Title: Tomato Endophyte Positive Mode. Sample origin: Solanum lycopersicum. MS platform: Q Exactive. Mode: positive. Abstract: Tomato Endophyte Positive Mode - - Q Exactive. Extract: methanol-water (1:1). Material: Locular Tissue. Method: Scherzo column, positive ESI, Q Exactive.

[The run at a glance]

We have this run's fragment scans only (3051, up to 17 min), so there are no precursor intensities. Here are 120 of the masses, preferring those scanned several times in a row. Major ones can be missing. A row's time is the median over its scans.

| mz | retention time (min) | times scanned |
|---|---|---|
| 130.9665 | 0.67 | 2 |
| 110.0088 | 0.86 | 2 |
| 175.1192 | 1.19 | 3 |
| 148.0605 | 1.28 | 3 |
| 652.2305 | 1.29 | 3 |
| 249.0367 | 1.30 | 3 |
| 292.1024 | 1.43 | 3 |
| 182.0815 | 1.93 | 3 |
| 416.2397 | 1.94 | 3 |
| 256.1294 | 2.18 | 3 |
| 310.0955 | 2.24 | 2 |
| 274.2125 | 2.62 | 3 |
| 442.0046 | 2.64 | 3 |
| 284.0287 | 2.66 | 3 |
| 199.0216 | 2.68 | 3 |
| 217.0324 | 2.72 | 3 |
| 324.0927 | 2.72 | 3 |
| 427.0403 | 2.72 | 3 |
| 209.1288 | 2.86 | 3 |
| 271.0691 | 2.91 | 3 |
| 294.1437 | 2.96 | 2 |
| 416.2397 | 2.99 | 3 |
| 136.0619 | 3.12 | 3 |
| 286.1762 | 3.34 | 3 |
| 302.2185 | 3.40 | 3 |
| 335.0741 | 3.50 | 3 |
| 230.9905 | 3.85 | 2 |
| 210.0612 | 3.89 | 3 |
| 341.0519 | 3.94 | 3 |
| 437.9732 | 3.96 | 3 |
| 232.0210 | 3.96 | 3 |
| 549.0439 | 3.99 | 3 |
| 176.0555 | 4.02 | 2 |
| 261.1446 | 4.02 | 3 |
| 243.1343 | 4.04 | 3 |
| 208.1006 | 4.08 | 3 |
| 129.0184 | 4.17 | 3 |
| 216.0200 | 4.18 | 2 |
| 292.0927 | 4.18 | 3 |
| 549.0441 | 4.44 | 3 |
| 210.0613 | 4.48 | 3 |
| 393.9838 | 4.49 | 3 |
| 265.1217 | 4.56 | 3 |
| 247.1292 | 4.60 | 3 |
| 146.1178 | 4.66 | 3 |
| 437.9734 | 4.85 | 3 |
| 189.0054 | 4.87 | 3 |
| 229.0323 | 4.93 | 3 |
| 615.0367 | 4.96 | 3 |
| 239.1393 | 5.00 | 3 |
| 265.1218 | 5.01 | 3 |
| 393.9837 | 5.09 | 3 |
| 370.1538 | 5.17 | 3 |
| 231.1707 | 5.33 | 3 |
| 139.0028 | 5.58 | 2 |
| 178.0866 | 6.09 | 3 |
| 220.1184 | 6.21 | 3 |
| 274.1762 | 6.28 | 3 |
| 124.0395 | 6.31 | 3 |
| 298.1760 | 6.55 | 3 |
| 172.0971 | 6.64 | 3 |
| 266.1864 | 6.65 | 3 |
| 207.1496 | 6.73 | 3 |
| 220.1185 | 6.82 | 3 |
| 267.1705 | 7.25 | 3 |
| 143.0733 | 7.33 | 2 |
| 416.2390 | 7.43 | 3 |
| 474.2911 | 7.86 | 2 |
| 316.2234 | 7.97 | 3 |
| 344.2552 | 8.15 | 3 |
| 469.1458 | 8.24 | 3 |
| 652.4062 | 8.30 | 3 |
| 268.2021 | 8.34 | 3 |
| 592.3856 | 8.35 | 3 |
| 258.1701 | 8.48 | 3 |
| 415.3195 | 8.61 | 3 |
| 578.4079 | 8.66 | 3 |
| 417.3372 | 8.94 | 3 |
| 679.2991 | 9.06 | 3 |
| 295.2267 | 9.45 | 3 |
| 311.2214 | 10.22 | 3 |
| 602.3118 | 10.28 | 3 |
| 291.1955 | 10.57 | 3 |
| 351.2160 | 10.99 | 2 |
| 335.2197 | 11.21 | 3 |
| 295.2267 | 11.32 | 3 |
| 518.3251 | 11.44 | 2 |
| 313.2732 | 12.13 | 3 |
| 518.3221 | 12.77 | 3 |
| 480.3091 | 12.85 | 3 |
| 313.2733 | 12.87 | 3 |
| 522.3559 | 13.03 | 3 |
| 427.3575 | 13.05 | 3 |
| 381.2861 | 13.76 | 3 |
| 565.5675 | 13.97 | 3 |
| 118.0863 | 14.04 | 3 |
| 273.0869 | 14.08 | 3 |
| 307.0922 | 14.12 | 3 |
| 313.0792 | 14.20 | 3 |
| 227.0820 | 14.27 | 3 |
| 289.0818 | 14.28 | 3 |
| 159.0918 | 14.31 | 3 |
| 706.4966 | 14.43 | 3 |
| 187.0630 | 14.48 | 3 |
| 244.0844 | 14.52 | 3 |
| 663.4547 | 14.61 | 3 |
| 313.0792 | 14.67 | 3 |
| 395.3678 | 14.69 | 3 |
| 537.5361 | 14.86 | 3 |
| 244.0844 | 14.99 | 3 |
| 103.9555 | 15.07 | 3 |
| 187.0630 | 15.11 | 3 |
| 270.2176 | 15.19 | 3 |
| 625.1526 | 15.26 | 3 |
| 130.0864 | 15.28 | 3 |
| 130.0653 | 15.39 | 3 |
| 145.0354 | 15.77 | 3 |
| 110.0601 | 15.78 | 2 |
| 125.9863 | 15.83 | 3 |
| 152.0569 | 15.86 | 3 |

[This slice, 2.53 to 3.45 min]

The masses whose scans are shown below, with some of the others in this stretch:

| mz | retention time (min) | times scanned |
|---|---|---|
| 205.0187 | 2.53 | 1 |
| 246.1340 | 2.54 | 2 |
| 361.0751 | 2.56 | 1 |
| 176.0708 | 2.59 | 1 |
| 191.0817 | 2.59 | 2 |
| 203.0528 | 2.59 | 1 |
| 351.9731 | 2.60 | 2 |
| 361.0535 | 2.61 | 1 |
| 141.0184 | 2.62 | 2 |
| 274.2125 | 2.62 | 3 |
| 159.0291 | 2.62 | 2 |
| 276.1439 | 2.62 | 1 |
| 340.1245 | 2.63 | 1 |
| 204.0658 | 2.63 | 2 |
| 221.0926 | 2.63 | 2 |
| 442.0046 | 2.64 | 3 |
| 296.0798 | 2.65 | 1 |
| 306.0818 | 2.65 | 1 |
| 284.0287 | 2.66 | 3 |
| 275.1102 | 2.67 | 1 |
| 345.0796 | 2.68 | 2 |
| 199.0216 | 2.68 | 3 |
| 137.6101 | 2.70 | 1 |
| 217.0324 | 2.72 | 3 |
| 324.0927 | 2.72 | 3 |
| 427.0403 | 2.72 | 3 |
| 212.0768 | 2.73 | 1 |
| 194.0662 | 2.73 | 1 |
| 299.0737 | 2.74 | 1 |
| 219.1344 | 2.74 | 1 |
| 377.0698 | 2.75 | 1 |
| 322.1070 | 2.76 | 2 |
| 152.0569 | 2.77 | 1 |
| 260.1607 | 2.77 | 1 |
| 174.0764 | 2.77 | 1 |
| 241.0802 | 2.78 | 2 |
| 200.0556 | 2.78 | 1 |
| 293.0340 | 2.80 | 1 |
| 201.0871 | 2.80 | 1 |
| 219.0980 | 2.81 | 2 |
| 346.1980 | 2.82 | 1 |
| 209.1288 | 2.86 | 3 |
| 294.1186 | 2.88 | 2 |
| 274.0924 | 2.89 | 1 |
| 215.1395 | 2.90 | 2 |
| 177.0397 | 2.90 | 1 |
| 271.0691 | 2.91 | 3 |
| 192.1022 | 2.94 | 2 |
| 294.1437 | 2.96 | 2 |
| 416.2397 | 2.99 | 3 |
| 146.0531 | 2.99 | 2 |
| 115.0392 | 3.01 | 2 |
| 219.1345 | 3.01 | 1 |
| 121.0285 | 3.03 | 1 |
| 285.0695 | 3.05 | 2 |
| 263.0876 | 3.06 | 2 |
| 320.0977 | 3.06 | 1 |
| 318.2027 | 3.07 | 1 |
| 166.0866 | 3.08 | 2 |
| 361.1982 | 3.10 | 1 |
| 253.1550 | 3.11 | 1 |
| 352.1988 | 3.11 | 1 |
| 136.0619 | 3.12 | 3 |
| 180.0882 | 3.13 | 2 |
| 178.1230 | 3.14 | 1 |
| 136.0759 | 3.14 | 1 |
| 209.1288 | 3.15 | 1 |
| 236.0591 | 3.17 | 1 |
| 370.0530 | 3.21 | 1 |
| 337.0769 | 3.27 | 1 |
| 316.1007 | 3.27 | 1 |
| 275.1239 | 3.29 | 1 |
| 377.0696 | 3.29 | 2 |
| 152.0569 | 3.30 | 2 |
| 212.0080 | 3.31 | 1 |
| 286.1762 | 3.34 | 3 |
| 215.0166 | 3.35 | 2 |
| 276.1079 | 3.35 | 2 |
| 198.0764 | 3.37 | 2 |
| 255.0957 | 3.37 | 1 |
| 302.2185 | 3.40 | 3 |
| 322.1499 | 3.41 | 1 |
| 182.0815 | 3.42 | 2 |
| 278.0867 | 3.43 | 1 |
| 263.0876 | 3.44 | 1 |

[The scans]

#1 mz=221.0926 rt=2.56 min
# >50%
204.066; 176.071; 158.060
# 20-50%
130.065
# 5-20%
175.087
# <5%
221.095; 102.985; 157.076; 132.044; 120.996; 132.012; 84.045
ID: Tentatively Oxindolylalanine, NC(CC1C(=O)Nc2ccccc21)C(=O)O (C11H12N2O3, [M+H]+).
Possible structures for C11H12N2O3 [M+H]+ (probability): Oxindolylalanine, NC(CC1C(=O)Nc2ccccc21)C(=O)O (60%); 2-amino-3-(5-hydroxy-1H-indol-4-yl)propanoic acid, NC(Cc1c(O)ccc2[nH]ccc12)C(=O)O (4%); 3-(4-oxo-2,3-dihydro-1H-quinazolin-2-yl)propanoic acid, O=C(O)CCC1NC(=O)c2ccccc2N1 (3%); something else (33%)
Peak assignments: 130.065: C9H8N+; 158.060: C10H8NO+; 175.087: C10H11N2O+; 176.071: C10H10NO2+; 204.066: C11H10NO3+

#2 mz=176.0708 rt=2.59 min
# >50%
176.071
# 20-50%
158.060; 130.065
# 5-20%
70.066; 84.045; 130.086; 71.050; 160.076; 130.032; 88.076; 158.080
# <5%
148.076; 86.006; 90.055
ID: The ion is C10H10NO2+.
Peak assignments: 71.050: C4H7O+; 84.045: C4H6NO+; 130.065: C9H8N+; 148.076: C9H10NO+; 158.060: C10H8NO+; 176.071: precursor

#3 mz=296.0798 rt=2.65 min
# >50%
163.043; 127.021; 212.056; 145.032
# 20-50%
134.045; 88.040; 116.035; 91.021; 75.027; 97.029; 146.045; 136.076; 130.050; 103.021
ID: Level 4: C10H17NO7S | [M+H]+.
Peak assignments: 75.027: C3H7S+; 88.040: C3H6NO2+; 91.021: C3H7OS+; 97.029: C5H5O2+; 103.021: C4H7OS+; 116.035: C4H6NO3+; 127.021: C6H7OS+; 130.050: C5H8NO3+; 134.045: C4H8NO4+; 136.076: C8H10NO+; 145.032: C6H9O2S+; 146.045: C5H8NO4+; 163.043: C6H11O3S+; 212.056: C9H10NO5+

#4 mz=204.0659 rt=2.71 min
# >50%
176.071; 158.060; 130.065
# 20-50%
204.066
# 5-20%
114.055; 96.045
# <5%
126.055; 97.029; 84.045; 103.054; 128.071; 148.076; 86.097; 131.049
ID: Appears at about the same time as scan 1, and the two masses fit one molecule, C11H12N2O3, as [M+H]+ there and [M+H-NH3]+ here. That would make the ion C11H10NO3+.
Peak assignments: 84.045: C4H6NO+; 96.045: C5H6NO+; 97.029: C5H5O2+; 130.065: C9H8N+; 158.060: C10H8NO+; 176.071: C10H10NO2+; 204.066: precursor

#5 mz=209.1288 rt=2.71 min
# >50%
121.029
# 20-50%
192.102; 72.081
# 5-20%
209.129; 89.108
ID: The ion is C11H17N2O2+. Class: Benzene and substituted derivatives.
Peak assignments: 72.081: C4H10N+; 89.108: C4H13N2+; 121.029: C7H5O2+; 192.102: C11H14NO2+; 209.129: precursor

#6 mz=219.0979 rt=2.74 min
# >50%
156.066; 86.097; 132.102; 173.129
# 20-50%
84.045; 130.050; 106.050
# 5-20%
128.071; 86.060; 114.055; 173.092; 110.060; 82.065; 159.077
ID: Likely formula C8H14N2O5 ([M+H]+, ion C8H15N2O5+). Class: Carboxylic acids and derivatives.
Peak assignments: 82.065: C5H8N+; 84.045: C4H6NO+; 86.060: C4H8NO+; 86.097: C5H12N+; 106.050: C3H8NO3+; 110.060: C6H8NO+; 114.055: C5H8NO2+; 128.071: C6H10NO2+; 130.050: C5H8NO3+; 132.102: C6H14NO2+; 156.066: C7H10NO3+; 159.077: C6H11N2O3+; 173.092: C7H13N2O3+

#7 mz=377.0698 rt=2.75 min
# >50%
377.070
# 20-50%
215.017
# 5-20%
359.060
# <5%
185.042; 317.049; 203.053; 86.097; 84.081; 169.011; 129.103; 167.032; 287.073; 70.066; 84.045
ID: Likely formula C12H18O12 ([M+Na]+, ion C12H18NaO12+).
Possible structures for C12H18O12 [M+Na]+ (probability): O=CC(O)C(O)C(O)C(O)COC(=O)CC(O)(CC(=O)O)C(=O)O (17%); O=C(O)CC(O)(CC(=O)OCC1OC(O)C(O)C(O)C1O)C(=O)O (in silico) (5%); O=C(O)CC(O)(CC(=O)O)C(=O)OCC1OC(O)C(O)C(O)C1O (in silico) (3%); something else (75%)
Peak assignments: 185.042: C6H10NaO5+; 203.053: C6H12NaO6+; 215.017: C6H8NaO7+; 317.049: C10H14NaO10+; 359.060: C12H16NaO11+; 377.070: precursor

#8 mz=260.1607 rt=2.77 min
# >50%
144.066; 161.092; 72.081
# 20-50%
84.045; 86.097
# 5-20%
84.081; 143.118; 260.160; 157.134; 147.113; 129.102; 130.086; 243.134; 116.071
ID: Likely formula C11H21N3O4 ([M+H]+, ion C11H22N3O4+).
Possible structures for C11H21N3O4 [M+H]+ (probability): COC(=O)C(CCC(N)=O)NC(=O)C(N)C(C)C (in silico) (14%); something else (86%)
Peak assignments: 72.081: C4H10N+; 84.045: C4H6NO+; 84.081: C5H10N+; 86.097: C5H12N+; 116.071: C5H10NO2+; 129.102: C6H13N2O+; 130.086: C6H12NO2+; 143.118: C7H15N2O+; 144.066: C6H10NO3+; 147.113: C6H15N2O2+; 157.134: C8H17N2O+; 161.092: C6H13N2O3+; 243.134: C11H19N2O4+; 260.160: precursor

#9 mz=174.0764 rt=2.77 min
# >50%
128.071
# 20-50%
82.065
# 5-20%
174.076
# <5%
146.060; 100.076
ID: Likely formula C7H11NO4 ([M+H]+, ion C7H12NO4+).
Peak assignments: 82.065: C5H8N+; 128.071: C6H10NO2+; 174.076: precursor

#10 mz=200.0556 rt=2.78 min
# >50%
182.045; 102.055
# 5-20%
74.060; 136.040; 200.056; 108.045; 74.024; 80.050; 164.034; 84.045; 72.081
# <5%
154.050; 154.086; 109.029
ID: Likely formula C8H9NO5 ([M+H]+, ion C8H10NO5+).
Possible structures for C8H9NO5 [M+H]+ (probability): 3-hydroxy-4,5-bis(hydroxymethyl)pyridine-2-carboxylic acid, O=C(O)c1ncc(CO)c(CO)c1O (14%); something else (86%)
Peak assignments: 74.024: C2H4NO2+; 80.050: C5H6N+; 84.045: C4H6NO+; 102.055: C4H8NO2+; 108.045: C6H6NO+; 136.040: C7H6NO2+; 154.050: C7H8NO3+; 164.034: C8H6NO3+; 182.045: C8H8NO4+; 200.056: precursor

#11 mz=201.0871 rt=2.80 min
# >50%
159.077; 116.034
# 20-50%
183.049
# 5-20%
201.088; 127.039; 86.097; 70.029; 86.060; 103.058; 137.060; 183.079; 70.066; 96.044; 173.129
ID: Comes out with scan 6, and the two masses fit one molecule, C8H14N2O5, as [M+H]+ there and [M+H-H2O]+ here. So this ion is probably C8H13N2O4+.
Peak assignments: 70.029: C3H4NO+; 70.066: C4H8N+; 86.060: C4H8NO+; 86.097: C5H12N+; 96.044: C5H6NO+; 116.034: C4H6NO3+; 127.039: C6H7O3+; 159.077: C6H11N2O3+; 201.088: precursor

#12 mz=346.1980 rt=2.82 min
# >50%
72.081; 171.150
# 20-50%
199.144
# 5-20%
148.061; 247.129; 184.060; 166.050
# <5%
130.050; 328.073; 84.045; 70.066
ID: Likely formula C15H27N3O6 ([M+H]+, ion C15H28N3O6+). Class: Polypeptides.
Possible structures for C15H27N3O6 [M+H]+ (probability): Val-Val-Glu, CC(C)C(N)C(=O)NC(C(=O)NC(CCC(=O)O)C(=O)O)C(C)C (55%); something else (45%)
Peak assignments: 72.081: C4H10N+; 148.061: C5H10NO4+; 166.050: C8H8NO3+; 171.150: C9H19N2O+; 184.060: C8H10NO4+; 199.144: C10H19N2O2+; 247.129: C10H19N2O5+

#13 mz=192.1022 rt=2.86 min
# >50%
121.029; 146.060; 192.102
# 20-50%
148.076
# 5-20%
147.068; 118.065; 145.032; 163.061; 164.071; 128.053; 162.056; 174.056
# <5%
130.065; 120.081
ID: The ion is C11H14NO2+.
Peak assignments: 118.065: C8H8N+; 120.081: C8H10N+; 121.029: C7H5O2+; 130.065: C9H8N+; 146.060: C9H8NO+; 147.068: C9H9NO+•; 148.076: C9H10NO+; 162.056: C9H8NO2+; 164.071: C9H10NO2+; 192.102: precursor

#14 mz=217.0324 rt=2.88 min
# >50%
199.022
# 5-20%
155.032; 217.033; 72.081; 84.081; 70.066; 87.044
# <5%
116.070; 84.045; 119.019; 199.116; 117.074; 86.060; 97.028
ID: Likely formula C6H10O7 ([M+Na]+, ion C6H10NaO7+).
Possible structures for C6H10O7 [M+Na]+ (probability): 2,3,4,5-tetrahydroxy-6-oxohexanoic acid, O=CC(O)C(O)C(O)C(O)C(=O)O (32%); Glucuronic acid, O=C(O)C1OC(O)C(O)C(O)C1O (7%); beta-fructuronic acid, O=C(O)C1OC(O)(CO)C(O)C1O (4%); something else (57%)
Peak assignments: 87.044: C4H7O2+; 155.032: C5H8NaO4+; 199.022: C6H8NaO6+; 217.033: precursor

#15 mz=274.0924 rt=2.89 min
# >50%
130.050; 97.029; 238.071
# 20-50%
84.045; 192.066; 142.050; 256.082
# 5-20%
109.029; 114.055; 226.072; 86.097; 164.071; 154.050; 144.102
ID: The ion is C11H16NO7+. Class: Carboxylic acids and derivatives.
Possible structures for C11H17NO8 [M+H-H2O]+ (probability): N-Fructosyl pyroglutamate, O=C(O)C1CCC(=O)N1CC1(O)OC(CO)C(O)C1O (12%); O=C(O)C1CCC(=O)N1CC1(O)OCC(O)C(O)C1O (7%); O=C(CN1C(=O)CCC1C(=O)O)C(O)C(O)C(O)CO (4%); something else (77%)
Peak assignments: 84.045: C4H6NO+; 86.097: C5H12N+; 97.029: C5H5O2+; 109.029: C6H5O2+; 114.055: C5H8NO2+; 130.050: C5H8NO3+; 142.050: C6H8NO3+; 144.102: C7H14NO2+; 154.050: C7H8NO3+; 164.071: C9H10NO2+; 192.066: C10H10NO3+; 226.072: C10H12NO5+; 238.071: C11H12NO5+; 256.082: C11H14NO6+

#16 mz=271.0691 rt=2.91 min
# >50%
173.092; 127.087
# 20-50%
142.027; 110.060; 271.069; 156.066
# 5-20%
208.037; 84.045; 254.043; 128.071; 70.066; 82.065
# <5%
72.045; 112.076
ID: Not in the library, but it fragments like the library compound (O=C(O)CCC(NCCOP(=O)(O)O)C(=O)O) offset by -0.9840 = +HN -O. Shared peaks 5, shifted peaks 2. Likely C7H15N2O7P, observed as [M+H]+. The link is tentative.
Peak assignments: 82.065: C5H8N+; 84.045: C4H6NO+; 110.060: C6H8NO+; 127.087: C6H11N2O+; 128.071: C6H10NO2+; 173.092: C7H13N2O3+; 254.043: C7H13NO7P+; 271.069: precursor

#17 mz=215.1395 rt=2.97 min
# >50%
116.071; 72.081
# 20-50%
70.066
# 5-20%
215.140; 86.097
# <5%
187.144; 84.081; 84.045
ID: [M+H]+, C10H18N2O3, CC(C)C(N)C(=O)N1CCCC1C(=O)O, Valylproline [level 2]. Class: Organic acids and derivatives > Carboxylic acids and derivatives.
Peak assignments: 70.066: C4H8N+ pyrrolinium (proline/pyrrolidine immonium); 72.081: C4H10N+ valine immonium; 84.045: C4H6NO+; 84.081: C5H10N+; 86.097: C5H12N+; 116.071: C5H10NO2+; 215.140: precursor

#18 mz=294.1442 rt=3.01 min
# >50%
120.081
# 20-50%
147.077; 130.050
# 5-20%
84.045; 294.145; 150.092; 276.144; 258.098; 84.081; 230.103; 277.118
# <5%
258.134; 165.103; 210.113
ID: C14H19N3O4, [M+H]+: Phe-Gln or an isomer (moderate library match). NC(=O)CCC(NC(=O)C(N)Cc1ccccc1)C(=O)O. Belongs to Organic acids and derivatives > Carboxylic acids and derivatives.
Peak assignments: 84.045: C4H6NO+; 84.081: C5H10N+; 120.081: C8H10N+; 130.050: C5H8NO3+; 147.077: C5H11N2O3+; 165.103: C9H13N2O+; 277.118: C14H17N2O4+; 294.145: precursor

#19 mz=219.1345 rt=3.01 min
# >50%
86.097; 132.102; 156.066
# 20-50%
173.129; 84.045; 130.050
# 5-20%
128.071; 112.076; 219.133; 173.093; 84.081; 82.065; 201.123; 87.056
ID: Likely formula C9H18N2O4 ([M+H]+, ion C9H19N2O4+). Class: Carboxylic acids and derivatives.
Peak assignments: 82.065: C5H8N+; 84.045: C4H6NO+; 84.081: C5H10N+; 86.097: C5H12N+; 87.056: C3H7N2O+; 112.076: C6H10NO+; 128.071: C6H10NO2+; 130.050: C5H8NO3+; 132.102: C6H14NO2+; 156.066: C7H10NO3+; 173.093: C7H13N2O3+; 173.129: C8H17N2O2+; 219.133: precursor

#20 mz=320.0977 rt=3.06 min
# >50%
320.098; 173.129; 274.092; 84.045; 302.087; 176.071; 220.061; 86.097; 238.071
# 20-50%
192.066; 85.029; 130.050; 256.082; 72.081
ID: Likely formula C12H17NO9 ([M+H]+, ion C12H18NO9+). Class: Carboxylic acids and derivatives.
Peak assignments: 72.081: C4H10N+; 84.045: C4H6NO+; 85.029: C4H5O2+; 86.097: C5H12N+; 130.050: C5H8NO3+; 176.071: C10H10NO2+; 192.066: C10H10NO3+; 220.061: C11H10NO4+; 238.071: C11H12NO5+; 256.082: C11H14NO6+; 274.092: C11H16NO7+; 302.087: C12H16NO8+; 320.098: precursor

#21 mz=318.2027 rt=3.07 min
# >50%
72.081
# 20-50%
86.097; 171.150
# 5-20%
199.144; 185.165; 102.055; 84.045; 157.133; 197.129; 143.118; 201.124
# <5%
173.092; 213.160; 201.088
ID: Likely formula C14H27N3O5 ([M+H]+, ion C14H28N3O5+). Class: Polypeptides.
Peak assignments: 72.081: C4H10N+; 84.045: C4H6NO+; 86.097: C5H12N+; 102.055: C4H8NO2+; 143.118: C7H15N2O+; 157.133: C8H17N2O+; 171.150: C9H19N2O+; 173.092: C7H13N2O3+; 185.165: C10H21N2O+; 197.129: C10H17N2O2+; 199.144: C10H19N2O2+; 201.124: C9H17N2O3+; 213.160: C11H21N2O2+

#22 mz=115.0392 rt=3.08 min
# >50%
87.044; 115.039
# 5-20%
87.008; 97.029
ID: The ion is C5H7O3+.
Peak assignments: 87.008: C3H3O3+; 87.044: C4H7O2+; 97.029: C5H5O2+; 115.039: precursor

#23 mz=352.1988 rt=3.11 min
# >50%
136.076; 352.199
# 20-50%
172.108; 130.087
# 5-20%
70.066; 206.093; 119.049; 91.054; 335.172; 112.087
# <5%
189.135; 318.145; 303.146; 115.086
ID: Likely formula C16H25N5O4 ([M+H]+, ion C16H26N5O4+). Class: Carboxylic acids and derivatives.
Possible structures for C16H25N5O4 [M+H]+ (probability): COC(=O)C(CCCN=C(N)N)NC(=O)C(N)Cc1ccc(O)cc1 (13%); something else (87%)
Peak assignments: 70.066: C4H8N+; 91.054: C7H7+; 112.087: C5H10N3+; 119.049: C8H7O+; 130.087: C6H12NO2+; 136.076: C8H10NO+; 172.108: C7H14N3O2+; 189.135: C7H17N4O2+; 206.093: C10H12N3O2+; 335.172: C16H23N4O4+; 352.199: precursor

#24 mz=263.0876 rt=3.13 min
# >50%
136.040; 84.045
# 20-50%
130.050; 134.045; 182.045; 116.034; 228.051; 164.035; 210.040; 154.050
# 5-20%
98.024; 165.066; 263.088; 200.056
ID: Likely formula C9H14N2O7 ([M+H]+, ion C9H15N2O7+). Class: Carboxylic acids and derivatives.
Possible structures for C9H14N2O7 [M+H]+ (probability): NC(=O)CCC(NC(=O)C(O)CC(=O)O)C(=O)O (in silico) (16%); NC(CCC(=O)O)C(=O)NC(CC(=O)O)C(=O)O (7%); something else (77%)
Peak assignments: 84.045: C4H6NO+; 98.024: C4H4NO2+; 116.034: C4H6NO3+; 130.050: C5H8NO3+; 134.045: C4H8NO4+; 136.040: C7H6NO2+; 154.050: C7H8NO3+; 164.035: C8H6NO3+; 165.066: C8H9N2O2+; 182.045: C8H8NO4+; 200.056: C8H10NO5+; 210.040: C9H8NO5+; 228.051: C9H10NO6+; 263.088: precursor

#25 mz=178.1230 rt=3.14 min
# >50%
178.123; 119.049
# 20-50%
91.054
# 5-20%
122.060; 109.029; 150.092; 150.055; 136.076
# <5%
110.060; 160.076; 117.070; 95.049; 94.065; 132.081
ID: The ion is C11H16NO+.
Peak assignments: 91.054: C7H7+; 94.065: C6H8N+; 95.049: C6H7O+; 110.060: C6H8NO+; 117.070: C9H9+; 119.049: C8H7O+; 122.060: C7H8NO+; 132.081: C9H10N+; 136.076: C8H10NO+; 150.092: C9H12NO+; 178.123: precursor

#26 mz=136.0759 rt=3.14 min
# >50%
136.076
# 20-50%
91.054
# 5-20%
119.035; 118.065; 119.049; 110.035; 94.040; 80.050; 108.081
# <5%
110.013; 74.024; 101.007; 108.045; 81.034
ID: The ion is C8H10NO+.
Peak assignments: 80.050: C5H6N+; 81.034: C5H5O+; 91.054: C7H7+; 108.045: C6H6NO+; 108.081: C7H10N+; 118.065: C8H8N+; 119.049: C8H7O+; 136.076: precursor

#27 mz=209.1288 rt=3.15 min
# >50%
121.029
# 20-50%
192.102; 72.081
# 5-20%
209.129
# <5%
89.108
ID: The ion is C11H17N2O2+.
Peak assignments: 72.081: C4H10N+; 89.108: C4H13N2+; 121.029: C7H5O2+; 192.102: C11H14NO2+; 209.129: precursor

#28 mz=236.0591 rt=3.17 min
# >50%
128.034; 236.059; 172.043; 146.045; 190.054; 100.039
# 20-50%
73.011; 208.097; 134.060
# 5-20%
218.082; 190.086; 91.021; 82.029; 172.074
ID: The ion is C8H14NO5S+. Class: Carboxylic acids and derivatives.
Peak assignments: 73.011: C3H5S+; 82.029: C4H4NO+; 91.021: C3H7OS+; 100.039: C4H6NO2+; 128.034: C5H6NO3+; 134.060: C8H8NO+; 146.045: C5H8NO4+; 172.043: C7H10NO2S+; 190.054: C7H12NO3S+; 236.059: precursor

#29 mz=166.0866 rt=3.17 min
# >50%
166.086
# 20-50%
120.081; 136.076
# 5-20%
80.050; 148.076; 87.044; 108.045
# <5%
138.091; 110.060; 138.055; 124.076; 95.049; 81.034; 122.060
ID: The ion is C9H12NO2+.
Peak assignments: 80.050: C5H6N+; 81.034: C5H5O+; 87.044: C4H7O2+; 95.049: C6H7O+; 108.045: C6H6NO+; 110.060: C6H8NO+; 120.081: C8H10N+; 122.060: C7H8NO+; 124.076: C7H10NO+; 136.076: C8H10NO+; 138.055: C7H8NO2+; 138.091: C8H12NO+; 148.076: C9H10NO+; 166.086: precursor

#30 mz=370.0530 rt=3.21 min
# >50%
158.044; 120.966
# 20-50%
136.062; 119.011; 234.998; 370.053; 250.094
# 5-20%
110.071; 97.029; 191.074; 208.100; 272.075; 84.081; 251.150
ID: [M+Na]+, C10H14N5O7P, c1nc(N)c2ncn(C3OC(COP(=O)(O)O)C(O)C3O)c2n1, adenosine 5'-monophosphate [level 2].
Peak assignments: 97.029: C5H5O2+; 119.011: C5H4NaO2+; 136.062: C5H6N5+ protonated adenine; 370.053: precursor

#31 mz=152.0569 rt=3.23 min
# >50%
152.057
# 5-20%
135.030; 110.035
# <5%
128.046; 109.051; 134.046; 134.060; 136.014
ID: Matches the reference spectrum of guanine. Formula C5H5N5O, ion [M+H]+, structure Nc1nc(=O)c2[nH]cnc2[nH]1.
Peak assignments: 109.051: C4H5N4+; 110.035: C4H4N3O+; 134.046: C5H4N5+; 135.030: C5H3N4O+; 152.057: precursor

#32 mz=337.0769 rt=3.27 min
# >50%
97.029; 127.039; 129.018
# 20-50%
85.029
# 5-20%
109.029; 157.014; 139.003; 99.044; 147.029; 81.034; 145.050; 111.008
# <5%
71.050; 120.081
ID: The ion is C12H17O11+.
Peak assignments: 71.050: C4H7O+; 81.034: C5H5O+; 85.029: C4H5O2+; 97.029: C5H5O2+; 99.044: C5H7O2+; 109.029: C6H5O2+; 111.008: C5H3O3+; 127.039: C6H7O3+; 129.018: C5H5O4+; 145.050: C6H9O4+; 147.029: C5H7O5+; 157.014: C6H5O5+

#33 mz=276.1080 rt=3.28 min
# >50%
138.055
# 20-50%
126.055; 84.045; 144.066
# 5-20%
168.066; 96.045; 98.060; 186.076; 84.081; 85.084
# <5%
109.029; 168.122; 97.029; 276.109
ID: The ion is C11H18NO7+. Class: Organooxygen compounds.
Peak assignments: 84.045: C4H6NO+; 84.081: C5H10N+; 96.045: C5H6NO+; 98.060: C5H8NO+; 109.029: C6H5O2+; 126.055: C6H8NO2+; 138.055: C7H8NO2+; 144.066: C6H10NO3+; 168.066: C8H10NO3+; 186.076: C8H12NO4+; 276.109: precursor

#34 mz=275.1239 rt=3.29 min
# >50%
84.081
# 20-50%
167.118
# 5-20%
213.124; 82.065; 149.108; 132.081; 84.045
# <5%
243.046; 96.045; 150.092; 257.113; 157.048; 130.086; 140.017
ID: Likely formula C11H18N2O6 ([M+H]+, ion C11H19N2O6+). Class: Carboxylic acids and derivatives.
Peak assignments: 82.065: C5H8N+; 84.045: C4H6NO+; 84.081: C5H10N+; 132.081: C9H10N+; 149.108: C9H13N2+; 167.118: C9H15N2O+; 213.124: C10H17N2O3+

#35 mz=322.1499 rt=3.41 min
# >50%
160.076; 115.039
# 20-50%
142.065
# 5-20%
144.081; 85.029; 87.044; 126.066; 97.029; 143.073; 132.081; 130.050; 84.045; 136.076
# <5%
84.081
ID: Best ion formula, uncertain: C13H24NO8+.
Peak assignments: 84.045: C4H6NO+; 84.081: C5H10N+; 85.029: C4H5O2+; 87.044: C4H7O2+; 97.029: C5H5O2+; 115.039: C5H7O3+; 130.050: C5H8NO3+; 132.081: C9H10N+; 136.076: C8H10NO+; 142.065: C10H8N+; 144.081: C10H10N+; 160.076: C10H10NO+

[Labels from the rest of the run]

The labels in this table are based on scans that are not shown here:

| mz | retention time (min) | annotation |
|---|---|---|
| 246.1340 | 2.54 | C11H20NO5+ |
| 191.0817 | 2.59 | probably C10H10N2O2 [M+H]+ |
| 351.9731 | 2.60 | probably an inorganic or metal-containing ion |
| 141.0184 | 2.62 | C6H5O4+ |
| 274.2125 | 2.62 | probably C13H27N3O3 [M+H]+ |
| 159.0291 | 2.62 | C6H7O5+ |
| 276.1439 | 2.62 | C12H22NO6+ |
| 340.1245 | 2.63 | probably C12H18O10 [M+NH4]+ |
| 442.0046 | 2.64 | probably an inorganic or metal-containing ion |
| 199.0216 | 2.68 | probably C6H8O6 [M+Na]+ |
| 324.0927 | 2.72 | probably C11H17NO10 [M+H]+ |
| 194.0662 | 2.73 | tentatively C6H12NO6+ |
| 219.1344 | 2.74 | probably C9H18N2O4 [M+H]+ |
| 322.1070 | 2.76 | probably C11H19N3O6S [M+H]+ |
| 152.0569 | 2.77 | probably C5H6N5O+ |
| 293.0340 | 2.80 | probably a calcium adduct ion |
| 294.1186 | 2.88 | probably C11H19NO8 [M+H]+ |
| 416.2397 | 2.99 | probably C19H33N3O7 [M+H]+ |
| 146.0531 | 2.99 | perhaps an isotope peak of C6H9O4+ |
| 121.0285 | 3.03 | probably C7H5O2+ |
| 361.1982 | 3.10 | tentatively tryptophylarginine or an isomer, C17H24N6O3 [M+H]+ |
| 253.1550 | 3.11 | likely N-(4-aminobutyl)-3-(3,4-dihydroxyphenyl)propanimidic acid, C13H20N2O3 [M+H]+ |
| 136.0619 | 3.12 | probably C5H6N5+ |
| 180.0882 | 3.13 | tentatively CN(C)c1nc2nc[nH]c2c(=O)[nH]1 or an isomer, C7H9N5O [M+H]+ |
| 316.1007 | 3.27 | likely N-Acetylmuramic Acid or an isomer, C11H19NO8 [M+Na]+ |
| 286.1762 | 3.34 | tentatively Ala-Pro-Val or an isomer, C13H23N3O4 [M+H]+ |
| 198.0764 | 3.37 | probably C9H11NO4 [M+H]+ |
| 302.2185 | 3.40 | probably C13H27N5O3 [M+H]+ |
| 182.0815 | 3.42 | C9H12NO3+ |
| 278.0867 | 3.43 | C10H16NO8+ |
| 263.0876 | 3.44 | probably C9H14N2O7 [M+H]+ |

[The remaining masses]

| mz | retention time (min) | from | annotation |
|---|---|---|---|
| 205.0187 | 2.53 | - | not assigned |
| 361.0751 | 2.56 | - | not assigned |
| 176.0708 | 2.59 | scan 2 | C10H10NO2+ |
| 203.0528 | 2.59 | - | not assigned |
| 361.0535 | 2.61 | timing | probably [M+K]+ of the molecule that gives 340.1245 (C12H18O10) |
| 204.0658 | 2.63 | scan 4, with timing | probably [M+H-NH3]+ of the molecule that gives 221.0926 (tentatively Oxindolylalanine) |
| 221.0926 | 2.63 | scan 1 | tentatively Oxindolylalanine, C11H12N2O3 [M+H]+ |
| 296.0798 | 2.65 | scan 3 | probably C10H17NO7S [M+H]+ |
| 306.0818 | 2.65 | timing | probably [M+H-H2O]+ of the molecule that gives 324.0927 (C11H17NO10) |
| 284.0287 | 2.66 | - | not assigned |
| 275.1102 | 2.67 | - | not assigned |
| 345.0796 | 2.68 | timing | probably [M+Na]+ of the molecule that gives 340.1245 (C12H18O10) |
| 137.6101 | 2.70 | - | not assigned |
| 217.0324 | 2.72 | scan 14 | probably C6H10O7 [M+Na]+ |
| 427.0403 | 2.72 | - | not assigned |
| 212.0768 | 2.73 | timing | probably [M+NH4]+ of the molecule that gives 217.0324 (C6H10O7) |
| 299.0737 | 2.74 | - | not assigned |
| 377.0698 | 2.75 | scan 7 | probably C12H18O12 [M+Na]+ |
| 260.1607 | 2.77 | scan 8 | probably C11H21N3O4 [M+H]+ |
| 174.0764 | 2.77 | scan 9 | probably C7H11NO4 [M+H]+ |
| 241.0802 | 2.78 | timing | probably [M+Na]+ of the molecule that gives 219.0980 (C8H14N2O5) |
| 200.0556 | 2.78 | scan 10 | probably C8H9NO5 [M+H]+ |
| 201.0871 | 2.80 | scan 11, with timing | probably [M+H-H2O]+ of the molecule that gives 219.0980 (C8H14N2O5) |
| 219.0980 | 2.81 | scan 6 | probably C8H14N2O5 [M+H]+ |
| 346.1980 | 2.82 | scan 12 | probably C15H27N3O6 [M+H]+ |
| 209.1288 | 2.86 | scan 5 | C11H17N2O2+ |
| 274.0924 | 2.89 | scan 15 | C11H16NO7+ |
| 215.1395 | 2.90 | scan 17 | putatively Valylproline, C10H18N2O3 [M+H]+ |
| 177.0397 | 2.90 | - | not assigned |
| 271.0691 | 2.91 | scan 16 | probably C7H15N2O7P [M+H]+ |
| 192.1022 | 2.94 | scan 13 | C11H14NO2+ |
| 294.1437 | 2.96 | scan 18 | tentatively Phe-Gln or an isomer, C14H19N3O4 [M+H]+ |
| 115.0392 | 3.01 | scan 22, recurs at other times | C5H7O3+ (perhaps background, or a peak's tail) |
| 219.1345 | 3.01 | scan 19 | probably C9H18N2O4 [M+H]+ |
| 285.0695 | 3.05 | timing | probably [M+Na]+ of the molecule that gives 263.0876 (C9H14N2O7) |
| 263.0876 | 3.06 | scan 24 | probably C9H14N2O7 [M+H]+ |
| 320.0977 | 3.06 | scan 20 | probably C12H17NO9 [M+H]+ |
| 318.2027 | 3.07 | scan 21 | probably C14H27N3O5 [M+H]+ |
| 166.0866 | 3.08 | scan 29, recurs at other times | C9H12NO2+ (perhaps background, or a peak's tail) |
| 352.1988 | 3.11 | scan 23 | probably C16H25N5O4 [M+H]+ |
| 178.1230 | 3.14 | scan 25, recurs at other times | C11H16NO+ (perhaps background, or a peak's tail) |
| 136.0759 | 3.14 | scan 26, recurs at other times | C8H10NO+ (perhaps background, or a peak's tail) |
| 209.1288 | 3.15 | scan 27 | C11H17N2O2+ |
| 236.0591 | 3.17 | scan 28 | C8H14NO5S+ |
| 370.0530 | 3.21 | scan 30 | putatively adenosine 5'-monophosphate, C10H14N5O7P [M+Na]+ |
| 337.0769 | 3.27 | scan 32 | C12H17O11+ |
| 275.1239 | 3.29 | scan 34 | probably C11H18N2O6 [M+H]+ |
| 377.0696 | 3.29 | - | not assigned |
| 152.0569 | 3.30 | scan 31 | putatively guanine, C5H5N5O [M+H]+ |
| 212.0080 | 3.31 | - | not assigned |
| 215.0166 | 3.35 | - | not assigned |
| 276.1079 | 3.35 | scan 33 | C11H18NO7+ |
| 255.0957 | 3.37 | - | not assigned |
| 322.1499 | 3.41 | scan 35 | tentatively C13H24NO8+ |

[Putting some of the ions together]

- At 2.63 min, 3 masses probably come from one molecule, C12H18O10: 340.1245 [M+NH4]+, 345.0796 [M+Na]+ and 361.0535 [M+K]+.
- At 2.63 min, 2 masses probably come from one molecule, tentatively Oxindolylalanine (C11H12N2O3): 221.0926 [M+H]+ and 204.0658 [M+H-NH3]+.
- At 2.72 min, 2 masses probably come from one molecule, C6H10O7: 217.0324 [M+Na]+ and 212.0768 [M+NH4]+.
- At 2.72 min, 2 masses probably come from one molecule, C11H17NO10: 324.0927 [M+H]+ and 306.0818 [M+H-H2O]+.
- At 2.81 min, 3 masses probably come from one molecule, C8H14N2O5: 219.0980 [M+H]+, 241.0802 [M+Na]+ and 201.0871 [M+H-H2O]+.
- At 3.06 min, 2 masses probably come from one molecule, C9H14N2O7: 263.0876 [M+H]+ and 285.0695 [M+Na]+.